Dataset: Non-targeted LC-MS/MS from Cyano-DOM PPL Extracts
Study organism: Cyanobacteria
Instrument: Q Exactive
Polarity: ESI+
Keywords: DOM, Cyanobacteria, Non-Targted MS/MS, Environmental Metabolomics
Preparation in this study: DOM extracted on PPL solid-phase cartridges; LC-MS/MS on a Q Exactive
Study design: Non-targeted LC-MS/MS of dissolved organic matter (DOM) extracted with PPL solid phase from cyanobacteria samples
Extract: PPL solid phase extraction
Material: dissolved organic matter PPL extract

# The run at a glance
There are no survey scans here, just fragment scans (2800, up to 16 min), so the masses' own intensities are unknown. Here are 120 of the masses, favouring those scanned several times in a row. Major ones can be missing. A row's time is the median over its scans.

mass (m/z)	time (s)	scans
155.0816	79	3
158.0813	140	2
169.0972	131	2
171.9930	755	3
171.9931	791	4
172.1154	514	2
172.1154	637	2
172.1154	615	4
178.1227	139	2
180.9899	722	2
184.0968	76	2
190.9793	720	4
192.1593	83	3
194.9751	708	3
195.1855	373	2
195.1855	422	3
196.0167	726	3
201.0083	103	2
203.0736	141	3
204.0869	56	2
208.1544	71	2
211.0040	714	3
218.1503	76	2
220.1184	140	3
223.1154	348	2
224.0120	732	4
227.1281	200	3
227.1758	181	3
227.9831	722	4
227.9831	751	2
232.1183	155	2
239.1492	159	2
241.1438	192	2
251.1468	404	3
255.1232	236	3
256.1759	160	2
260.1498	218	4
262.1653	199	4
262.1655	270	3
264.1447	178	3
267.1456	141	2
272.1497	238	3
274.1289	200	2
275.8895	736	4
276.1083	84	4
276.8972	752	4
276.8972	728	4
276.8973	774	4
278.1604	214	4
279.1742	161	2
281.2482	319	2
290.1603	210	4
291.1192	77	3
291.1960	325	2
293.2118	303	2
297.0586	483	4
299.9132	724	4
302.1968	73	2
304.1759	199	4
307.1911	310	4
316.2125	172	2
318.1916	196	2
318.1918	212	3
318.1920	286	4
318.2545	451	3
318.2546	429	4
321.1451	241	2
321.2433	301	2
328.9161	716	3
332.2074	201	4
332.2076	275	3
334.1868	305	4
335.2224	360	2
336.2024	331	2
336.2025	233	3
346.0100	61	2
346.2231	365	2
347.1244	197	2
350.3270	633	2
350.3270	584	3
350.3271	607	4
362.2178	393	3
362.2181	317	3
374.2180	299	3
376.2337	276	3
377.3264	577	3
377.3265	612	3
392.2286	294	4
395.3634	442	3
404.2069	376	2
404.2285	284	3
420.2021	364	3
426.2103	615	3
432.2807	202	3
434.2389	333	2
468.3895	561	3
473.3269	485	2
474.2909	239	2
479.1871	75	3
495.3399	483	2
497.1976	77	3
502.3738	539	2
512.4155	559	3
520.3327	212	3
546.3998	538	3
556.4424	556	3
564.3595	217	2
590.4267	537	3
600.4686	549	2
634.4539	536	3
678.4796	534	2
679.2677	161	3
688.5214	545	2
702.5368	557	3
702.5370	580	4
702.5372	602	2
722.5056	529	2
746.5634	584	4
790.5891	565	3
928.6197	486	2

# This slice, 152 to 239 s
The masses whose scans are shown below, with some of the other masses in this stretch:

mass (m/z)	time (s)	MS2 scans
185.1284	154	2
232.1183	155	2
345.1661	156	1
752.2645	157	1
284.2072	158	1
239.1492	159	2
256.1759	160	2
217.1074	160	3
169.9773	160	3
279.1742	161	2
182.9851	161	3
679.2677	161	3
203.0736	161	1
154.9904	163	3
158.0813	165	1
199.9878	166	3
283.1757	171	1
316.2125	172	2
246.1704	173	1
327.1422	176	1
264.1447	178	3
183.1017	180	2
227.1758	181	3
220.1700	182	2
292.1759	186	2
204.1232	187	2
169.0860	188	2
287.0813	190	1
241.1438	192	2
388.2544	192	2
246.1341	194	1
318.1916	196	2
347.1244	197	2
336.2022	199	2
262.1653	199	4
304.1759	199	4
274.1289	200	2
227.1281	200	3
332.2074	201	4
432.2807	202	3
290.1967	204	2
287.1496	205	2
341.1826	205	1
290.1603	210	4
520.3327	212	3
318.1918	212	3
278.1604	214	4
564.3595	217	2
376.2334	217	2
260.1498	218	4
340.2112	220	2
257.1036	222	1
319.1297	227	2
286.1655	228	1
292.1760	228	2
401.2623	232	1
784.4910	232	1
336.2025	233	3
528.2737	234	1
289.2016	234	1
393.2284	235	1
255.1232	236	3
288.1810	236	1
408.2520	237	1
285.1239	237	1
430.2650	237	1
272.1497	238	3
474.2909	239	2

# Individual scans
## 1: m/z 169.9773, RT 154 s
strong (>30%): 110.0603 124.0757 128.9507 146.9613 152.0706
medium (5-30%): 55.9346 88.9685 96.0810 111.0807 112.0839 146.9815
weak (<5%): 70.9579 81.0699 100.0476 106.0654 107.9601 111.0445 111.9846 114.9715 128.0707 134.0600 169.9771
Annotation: Reads as iron adduct ion (FeC4H6N2O2+).

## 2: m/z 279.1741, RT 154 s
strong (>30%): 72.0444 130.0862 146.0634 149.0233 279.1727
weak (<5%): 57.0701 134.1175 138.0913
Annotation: Formula candidates: C12H27N2O3S+ 0.75. If right, neutral C12H26N2O3S, [M+H]+. Under C12H27N2O3S+: fragments: 146.0634 C6H12NOS+, 130.0862 C6H12NO2+, 72.0444 C3H6NO+. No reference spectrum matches.

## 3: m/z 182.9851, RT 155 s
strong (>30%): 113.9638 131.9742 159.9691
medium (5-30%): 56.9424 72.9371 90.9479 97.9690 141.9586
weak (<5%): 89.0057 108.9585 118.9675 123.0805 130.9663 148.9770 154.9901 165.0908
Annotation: Reads as inorganic or metal-containing ion.

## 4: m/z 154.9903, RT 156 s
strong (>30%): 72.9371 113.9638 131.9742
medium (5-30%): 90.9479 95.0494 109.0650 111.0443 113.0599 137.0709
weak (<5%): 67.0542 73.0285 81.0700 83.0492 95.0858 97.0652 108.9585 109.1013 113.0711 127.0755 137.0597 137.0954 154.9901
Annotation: Reads as iron adduct ion (FeC4H7N2O+).

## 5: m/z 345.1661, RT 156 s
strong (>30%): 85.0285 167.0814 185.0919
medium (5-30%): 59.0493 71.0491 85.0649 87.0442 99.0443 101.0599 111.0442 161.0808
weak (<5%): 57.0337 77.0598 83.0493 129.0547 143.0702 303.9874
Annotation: Formula candidates: C15H25N2O7+ 0.62. If right, neutral C15H24N2O7, [M+H]+. Under C15H25N2O7+: fragment formulas: 185.0919 C8H13N2O3+, 167.0814 C8H11N2O2+, 161.0808 C7H13O4+, 143.0702 C7H11O3+, 111.0442 C6H7O2+, 101.0599 C5H9O2+, 99.0443 C5H7O2+, 87.0442 C4H7O2+, 85.0649 C5H9O+, 85.0285 C4H5O2+, 71.0491 C4H7O+, 59.0493 C3H7O+. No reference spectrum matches.

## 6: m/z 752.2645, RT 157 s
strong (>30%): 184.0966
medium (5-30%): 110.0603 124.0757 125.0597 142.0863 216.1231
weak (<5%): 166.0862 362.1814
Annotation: Low-mass fragments fit 142.0863 C7H12NO2+, 125.0597 C7H9O2+, 124.0757 C7H10NO+, 110.0603 C6H8NO+. Formula candidates: C28H50NO20S+ 0.49; C24H50NO25+ 0.49. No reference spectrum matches.

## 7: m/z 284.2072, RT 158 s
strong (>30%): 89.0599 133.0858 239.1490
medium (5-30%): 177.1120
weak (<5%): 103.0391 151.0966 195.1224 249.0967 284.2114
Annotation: [M+NH4]+ of C12H26O6; best candidate, uncertain: 3,6,9,12,15-Pentaoxaheptadecan-1-ol, CCOCCOCCOCCOCCOCCO. Likely class: Organooxygen compounds.
Possible structures for C12H26O6 [M+NH4]+ (probability):
- 3,6,9,12,15-Pentaoxaheptadecan-1-ol, CCOCCOCCOCCOCCOCCO 0.54
- something else 0.46
Peaks:
- m/z 89.0599 C4H9O2+
- m/z 133.0858 C6H13O3+
- m/z 239.1490 C10H23O6+ (loss of C2H7N)

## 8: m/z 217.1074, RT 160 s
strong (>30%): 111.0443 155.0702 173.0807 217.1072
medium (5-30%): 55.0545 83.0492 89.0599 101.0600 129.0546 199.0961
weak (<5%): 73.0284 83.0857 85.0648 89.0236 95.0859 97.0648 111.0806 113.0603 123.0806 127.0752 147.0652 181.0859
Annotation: Tentatively Lactone G (AA-DEG), O=C1CCCCC(=O)OCCOCCO1 or a related isomer (C10H16O5, [M+H]+).
Possible structures for C10H16O5 [M+H]+ (probability):
- Lactone G (AA-DEG), O=C1CCCCC(=O)OCCOCCO1 0.31
- something else 0.69
Peaks:
- m/z 55.0545 C4H7+ (loss of C6H10O5)
- m/z 83.0492 C5H7O+ (loss of C5H10O4)
- m/z 89.0599 C4H9O2+ (loss of C6H8O3)
- m/z 101.0600 C5H9O2+ (loss of C5H8O3)
- m/z 111.0443 C6H7O2+ (loss of C4H10O3)
- m/z 127.0752 C7H11O2+ (loss of C3H6O3)
- m/z 129.0546 C6H9O3+ (loss of C4H8O2)
- m/z 155.0702 C8H11O3+ (loss of C2H6O2)
- m/z 173.0807 C8H13O4+ (loss of C2H4O)
- m/z 199.0961 C10H15O4+ (loss of H2O)
- m/z 217.1072 precursor

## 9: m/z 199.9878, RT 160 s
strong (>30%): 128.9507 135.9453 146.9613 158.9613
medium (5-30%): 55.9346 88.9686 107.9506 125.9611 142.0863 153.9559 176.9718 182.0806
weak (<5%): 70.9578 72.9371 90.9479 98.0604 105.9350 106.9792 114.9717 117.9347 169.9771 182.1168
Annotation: Reads as inorganic or metal-containing ion.

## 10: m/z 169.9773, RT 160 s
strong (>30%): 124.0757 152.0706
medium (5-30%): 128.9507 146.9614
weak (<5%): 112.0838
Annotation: Reads as iron adduct ion (FeC4H6N2O2+). A better scan would help confirm this.

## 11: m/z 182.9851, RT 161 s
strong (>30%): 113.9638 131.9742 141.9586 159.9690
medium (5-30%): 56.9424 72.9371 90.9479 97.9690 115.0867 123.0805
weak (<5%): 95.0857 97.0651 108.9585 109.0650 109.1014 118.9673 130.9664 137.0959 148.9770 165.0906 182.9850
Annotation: Reads as inorganic or metal-containing ion.

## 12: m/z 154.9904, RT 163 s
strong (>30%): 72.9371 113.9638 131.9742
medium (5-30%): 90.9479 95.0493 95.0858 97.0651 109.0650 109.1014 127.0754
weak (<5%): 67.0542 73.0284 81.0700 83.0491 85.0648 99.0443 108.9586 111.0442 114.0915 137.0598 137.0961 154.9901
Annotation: Reads as inorganic or metal-containing ion.

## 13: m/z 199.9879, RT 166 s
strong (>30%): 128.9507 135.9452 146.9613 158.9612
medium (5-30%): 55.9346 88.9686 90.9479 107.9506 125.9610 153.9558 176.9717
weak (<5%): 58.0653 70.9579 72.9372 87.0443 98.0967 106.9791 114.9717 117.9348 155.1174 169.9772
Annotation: Reads as inorganic or metal-containing ion.

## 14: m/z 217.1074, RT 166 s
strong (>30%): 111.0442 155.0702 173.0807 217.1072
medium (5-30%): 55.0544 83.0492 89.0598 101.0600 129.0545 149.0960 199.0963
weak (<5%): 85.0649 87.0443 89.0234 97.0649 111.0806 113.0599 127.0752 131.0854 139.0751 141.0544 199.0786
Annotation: Tentatively Lactone G (AA-DEG), O=C1CCCCC(=O)OCCOCCO1 or a related isomer (C10H16O5, [M+H]+).
Possible structures for C10H16O5 [M+H]+ (probability):
- Lactone G (AA-DEG), O=C1CCCCC(=O)OCCOCCO1 0.31
- something else 0.69
Peaks:
- m/z 55.0544 C4H7+ (loss of C6H10O5)
- m/z 83.0492 C5H7O+ (loss of C5H10O4)
- m/z 89.0598 C4H9O2+ (loss of C6H8O3)
- m/z 101.0600 C5H9O2+ (loss of C5H8O3)
- m/z 111.0442 C6H7O2+ (loss of C4H10O3)
- m/z 127.0752 C7H11O2+ (loss of C3H6O3)
- m/z 129.0545 C6H9O3+ (loss of C4H8O2)
- m/z 155.0702 C8H11O3+ (loss of C2H6O2)
- m/z 173.0807 C8H13O4+ (loss of C2H4O)
- m/z 199.0963 C10H15O4+ (loss of H2O)
- m/z 217.1072 precursor

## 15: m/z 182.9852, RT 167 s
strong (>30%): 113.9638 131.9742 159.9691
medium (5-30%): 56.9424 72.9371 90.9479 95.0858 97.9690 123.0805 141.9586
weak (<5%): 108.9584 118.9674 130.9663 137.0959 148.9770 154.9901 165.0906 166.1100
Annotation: Reads as inorganic or metal-containing ion.

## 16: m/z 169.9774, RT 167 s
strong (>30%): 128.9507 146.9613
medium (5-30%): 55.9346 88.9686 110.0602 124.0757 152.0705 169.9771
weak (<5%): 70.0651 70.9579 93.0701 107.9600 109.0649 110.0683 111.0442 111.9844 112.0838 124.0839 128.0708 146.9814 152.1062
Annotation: Reads as iron adduct ion (FeC4H6N2O2+).

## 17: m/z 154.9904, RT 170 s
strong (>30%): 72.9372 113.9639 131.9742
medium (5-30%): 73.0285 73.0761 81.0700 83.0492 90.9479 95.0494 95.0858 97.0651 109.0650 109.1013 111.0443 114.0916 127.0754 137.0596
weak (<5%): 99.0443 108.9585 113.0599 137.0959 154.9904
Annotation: Reads as inorganic or metal-containing ion.

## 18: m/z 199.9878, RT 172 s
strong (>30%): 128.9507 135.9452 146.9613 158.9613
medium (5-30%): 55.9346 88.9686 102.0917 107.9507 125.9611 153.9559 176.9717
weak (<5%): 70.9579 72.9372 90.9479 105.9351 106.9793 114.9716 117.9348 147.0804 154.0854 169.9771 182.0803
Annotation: Reads as inorganic or metal-containing ion.

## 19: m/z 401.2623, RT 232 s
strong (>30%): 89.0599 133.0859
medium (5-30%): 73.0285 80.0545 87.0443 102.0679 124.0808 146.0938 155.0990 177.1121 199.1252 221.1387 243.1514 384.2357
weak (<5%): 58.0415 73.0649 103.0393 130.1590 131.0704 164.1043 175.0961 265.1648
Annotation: Low-mass fragments fit 89.0599 C4H9O2+, 87.0443 C4H7O2+, 73.0285 C3H5O2+. Formula: undetermined. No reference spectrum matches.

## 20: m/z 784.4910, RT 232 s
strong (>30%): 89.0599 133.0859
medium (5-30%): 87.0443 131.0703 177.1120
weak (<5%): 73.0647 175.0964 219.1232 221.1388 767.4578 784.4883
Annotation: [M+NH4]+ of C34H70O18, probably HO-PEG17-OH, OCCOCCOCCOCCOCCOCCOCCOCCOCCOCCOCCOCCOCCOCCOCCOCCOCCO. Likely class: Organooxygen compounds.
Possible structures for C34H70O18 [M+NH4]+ (probability):
- HO-PEG17-OH, OCCOCCOCCOCCOCCOCCOCCOCCOCCOCCOCCOCCOCCOCCOCCOCCOCCO 0.87
- something else 0.13
Peaks:
- m/z 87.0443 C4H7O2+
- m/z 89.0599 C4H9O2+
- m/z 131.0703 C6H11O3+
- m/z 133.0859 C6H13O3+
- m/z 177.1120 C8H17O4+
- m/z 784.4883 precursor

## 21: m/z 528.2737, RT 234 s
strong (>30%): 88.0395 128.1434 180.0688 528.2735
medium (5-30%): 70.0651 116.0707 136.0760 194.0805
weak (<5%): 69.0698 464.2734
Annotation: Tentative composition C25H42N3O7S+.
Peaks:
- m/z 70.0651 C4H8N+
- m/z 88.0395 C3H6NO2+
- m/z 116.0707 C5H10NO2+
- m/z 128.1434 C8H18N+
- m/z 136.0760 C8H10NO+
- m/z 180.0688 C6H14NO3S+
- m/z 194.0805 C10H12NO3+
- m/z 528.2735 precursor

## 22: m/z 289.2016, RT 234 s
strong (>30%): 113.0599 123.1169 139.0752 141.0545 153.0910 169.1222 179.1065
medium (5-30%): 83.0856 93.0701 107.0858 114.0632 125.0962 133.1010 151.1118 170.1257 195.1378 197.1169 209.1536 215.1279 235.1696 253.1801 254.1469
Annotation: Likely formula C15H28O5 ([M+H]+, ion C15H29O5+).
Peaks:
- m/z 83.0856 C6H11+
- m/z 93.0701 C7H9+
- m/z 107.0858 C8H11+
- m/z 113.0599 C6H9O2+ (loss of C9H20O3)
- m/z 123.1169 C9H15+ (loss of C6H14O5)
- m/z 125.0962 C8H13O+ (loss of C7H16O4)
- m/z 133.1010 C10H13+
- m/z 139.0752 C8H11O2+
- m/z 141.0545 C7H9O3+
- m/z 151.1118 C10H15O+
- m/z 153.0910 C9H13O2+
- m/z 169.1222 C10H17O2+ (loss of C5H12O3)
- m/z 195.1378 C12H19O2+
- m/z 209.1536 C13H21O2+
- m/z 215.1279 C11H19O4+ (loss of C4H10O)
- m/z 235.1696 C15H23O2+ (loss of 3 H2O)
- m/z 253.1801 C15H25O3+ (loss of 2 H2O)

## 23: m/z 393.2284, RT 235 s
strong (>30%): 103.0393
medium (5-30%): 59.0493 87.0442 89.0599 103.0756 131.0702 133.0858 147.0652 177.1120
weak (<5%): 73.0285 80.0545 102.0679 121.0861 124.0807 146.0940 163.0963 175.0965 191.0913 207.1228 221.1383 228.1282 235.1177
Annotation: Tentative composition C22H33O6+. This ion alone may not settle the call.
Peaks:
- m/z 59.0493 C3H7O+
- m/z 87.0442 C4H7O2+
- m/z 103.0393 C4H7O3+
- m/z 103.0756 C5H11O2+
- m/z 131.0702 C6H11O3+
- m/z 147.0652 C6H11O4+
- m/z 191.0913 C8H15O5+
- m/z 235.1177 C10H19O6+ (loss of C12H14)

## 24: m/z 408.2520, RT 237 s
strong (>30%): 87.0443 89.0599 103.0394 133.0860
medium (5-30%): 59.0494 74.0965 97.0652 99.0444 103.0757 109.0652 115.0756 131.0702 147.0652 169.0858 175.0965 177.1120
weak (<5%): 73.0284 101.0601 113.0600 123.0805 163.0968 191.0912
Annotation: Low-mass fragments fit 133.0860 C6H13O3+, 115.0756 C6H11O2+, 109.0652 C7H9O+, 103.0757 C5H11O2+, 103.0394 C4H7O3+, 99.0444 C5H7O2+, 97.0652 C6H9O+, 89.0599 C4H9O2+, 87.0443 C4H7O2+, 74.0965 C4H12N+, 59.0494 C3H7O+. Formula candidates: C19H39NO6P+ 0.17. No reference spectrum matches.

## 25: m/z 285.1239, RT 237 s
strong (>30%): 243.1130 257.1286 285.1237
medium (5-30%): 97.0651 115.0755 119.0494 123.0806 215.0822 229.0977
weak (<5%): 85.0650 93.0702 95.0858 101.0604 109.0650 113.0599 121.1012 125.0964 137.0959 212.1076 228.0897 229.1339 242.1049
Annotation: Composition C16H17N2O3+; not identified further. A better scan would help confirm this.
Peaks:
- m/z 85.0650 C5H9O+
- m/z 93.0702 C7H9+ (loss of C9H8N2O3)
- m/z 95.0858 C7H11+ (loss of C9H6N2O3)
- m/z 97.0651 C6H9O+ (loss of C10H8N2O2)
- m/z 101.0604 C5H9O2+ (loss of C11H8N2O)
- m/z 109.0650 C7H9O+ (loss of C9H8N2O2)
- m/z 113.0599 C6H9O2+ (loss of C10H8N2O)
- m/z 115.0755 C6H11O2+ (loss of C10H6N2O)
- m/z 119.0494 C8H7O+ (loss of C8H10N2O2)
- m/z 121.1012 C9H13+ (loss of C7H4N2O3)
- m/z 123.0806 C8H11O+ (loss of C8H6N2O2)
- m/z 125.0964 C8H13O+ (loss of C8H4N2O2)
- m/z 137.0959 C9H13O+ (loss of C7H4N2O2)
- m/z 212.1076 C14H14NO+ (loss of C2H3NO2)
- m/z 215.0822 C12H11N2O2+ (loss of C4H6O)
- m/z 228.0897 C13H12N2O2+•
- m/z 229.0977 C13H13N2O2+ (loss of C3H4O)
- m/z 229.1339 C14H17N2O+ (loss of C2O2)
- m/z 242.1049 C14H14N2O2+•
- m/z 243.1130 C14H15N2O2+ (loss of C2H2O)
- m/z 257.1286 C15H17N2O2+ (loss of CO)
- m/z 285.1237 precursor

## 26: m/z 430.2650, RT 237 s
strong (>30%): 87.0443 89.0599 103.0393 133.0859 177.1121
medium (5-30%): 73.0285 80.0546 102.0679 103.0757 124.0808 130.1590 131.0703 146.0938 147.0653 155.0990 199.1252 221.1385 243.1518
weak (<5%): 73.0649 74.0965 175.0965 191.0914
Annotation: Likely formula C18H36O10 ([M+NH4]+, ion C18H40NO10+).
Possible structures for C18H36O10 [M+NH4]+ (probability):
- CCOC(=O)COCCOCCOCCOCCOCCOCCOCCO 0.06
- COC(=O)CCOCCOCCOCCOCCOCCOCCOCCO 0.06
- something else 0.88
Peaks:
- m/z 73.0285 C3H5O2+
- m/z 87.0443 C4H7O2+
- m/z 89.0599 C4H9O2+
- m/z 103.0393 C4H7O3+
- m/z 103.0757 C5H11O2+
- m/z 131.0703 C6H11O3+
- m/z 133.0859 C6H13O3+
- m/z 147.0653 C6H11O4+
- m/z 175.0965 C8H15O4+
- m/z 177.1121 C8H17O4+
- m/z 221.1385 C10H21O5+

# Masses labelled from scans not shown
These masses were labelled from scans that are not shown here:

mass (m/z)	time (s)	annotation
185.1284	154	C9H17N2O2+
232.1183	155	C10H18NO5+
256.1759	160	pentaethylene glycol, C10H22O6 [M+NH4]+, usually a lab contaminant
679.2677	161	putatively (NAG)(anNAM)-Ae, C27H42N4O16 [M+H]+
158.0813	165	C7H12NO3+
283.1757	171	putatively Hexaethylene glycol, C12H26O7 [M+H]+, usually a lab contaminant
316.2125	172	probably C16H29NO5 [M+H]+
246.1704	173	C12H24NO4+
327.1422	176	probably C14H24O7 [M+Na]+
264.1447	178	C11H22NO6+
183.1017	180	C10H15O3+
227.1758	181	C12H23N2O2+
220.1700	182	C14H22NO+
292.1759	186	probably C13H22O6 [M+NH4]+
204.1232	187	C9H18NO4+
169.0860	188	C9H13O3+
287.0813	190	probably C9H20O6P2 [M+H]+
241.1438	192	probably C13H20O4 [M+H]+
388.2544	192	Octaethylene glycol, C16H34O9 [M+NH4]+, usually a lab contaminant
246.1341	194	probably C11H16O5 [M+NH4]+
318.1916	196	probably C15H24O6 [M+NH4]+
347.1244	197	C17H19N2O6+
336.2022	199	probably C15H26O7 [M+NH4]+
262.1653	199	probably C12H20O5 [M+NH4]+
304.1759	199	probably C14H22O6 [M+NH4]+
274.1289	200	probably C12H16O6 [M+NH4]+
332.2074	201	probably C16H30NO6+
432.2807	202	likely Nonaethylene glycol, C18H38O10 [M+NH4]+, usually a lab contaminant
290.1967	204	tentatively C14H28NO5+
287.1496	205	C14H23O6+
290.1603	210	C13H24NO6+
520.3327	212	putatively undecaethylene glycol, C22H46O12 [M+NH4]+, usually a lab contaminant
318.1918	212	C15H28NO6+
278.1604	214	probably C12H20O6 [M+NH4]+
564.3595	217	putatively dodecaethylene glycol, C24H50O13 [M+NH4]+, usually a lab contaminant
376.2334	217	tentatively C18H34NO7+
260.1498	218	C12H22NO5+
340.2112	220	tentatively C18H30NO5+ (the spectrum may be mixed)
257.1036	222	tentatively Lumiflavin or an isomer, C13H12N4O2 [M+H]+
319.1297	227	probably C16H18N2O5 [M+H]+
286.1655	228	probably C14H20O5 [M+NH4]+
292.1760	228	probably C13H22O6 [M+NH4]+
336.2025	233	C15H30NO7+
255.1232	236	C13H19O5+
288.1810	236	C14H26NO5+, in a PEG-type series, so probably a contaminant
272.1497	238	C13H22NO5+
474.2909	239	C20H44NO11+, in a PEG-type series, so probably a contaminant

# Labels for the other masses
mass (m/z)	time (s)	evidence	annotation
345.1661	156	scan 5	unlabelled
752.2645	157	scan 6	unlabelled
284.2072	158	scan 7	tentatively 3,6,9,12,15-Pentaoxaheptadecan-1-ol, C12H26O6 [M+NH4]+, usually a lab contaminant
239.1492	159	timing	probably [M+H]+ of the molecule that gives 256.1759 (pentaethylene glycol), usually a lab contaminant
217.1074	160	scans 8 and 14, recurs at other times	tentatively Lactone G (AA-DEG) or an isomer, C10H16O5 [M+H]+, usually a lab contaminant (perhaps background, or a peak's tail)
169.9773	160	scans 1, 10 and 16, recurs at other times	probably an iron adduct ion (perhaps background, or a peak's tail)
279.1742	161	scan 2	unlabelled
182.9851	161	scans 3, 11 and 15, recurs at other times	probably an inorganic or metal-containing ion (perhaps background, or a peak's tail)
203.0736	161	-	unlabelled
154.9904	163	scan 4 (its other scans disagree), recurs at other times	probably an iron adduct ion (perhaps background, or a peak's tail)
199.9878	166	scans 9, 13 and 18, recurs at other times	probably an inorganic or metal-containing ion (perhaps background, or a peak's tail)
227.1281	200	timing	probably [M+H-H2O]+ of the molecule that gives 262.1653 (C12H20O5)
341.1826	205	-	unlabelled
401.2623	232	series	likely a PEG-type polymer or detergent, in a series with steps of C2H4O
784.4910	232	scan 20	likely HO-PEG17-OH, C34H70O18 [M+NH4]+, usually a lab contaminant
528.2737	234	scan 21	tentatively C25H42N3O7S+
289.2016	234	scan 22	probably C15H28O5 [M+H]+
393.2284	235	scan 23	tentatively C22H33O6+
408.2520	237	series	likely a PEG-type polymer or detergent, in a series with steps of C2H4O
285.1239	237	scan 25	probably C16H17N2O3+
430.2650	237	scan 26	probably C18H36O10 [M+NH4]+, in a PEG-type series, so probably a contaminant

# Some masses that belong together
- At 160 s, 2 masses probably come from one molecule, pentaethylene glycol (C10H22O6), usually a lab contaminant: 256.1759 [M+NH4]+ and 239.1492 [M+H]+.
- At 199 s, 2 masses probably come from one molecule, C12H20O5: 262.1653 [M+NH4]+ and 227.1281 [M+H-H2O]+.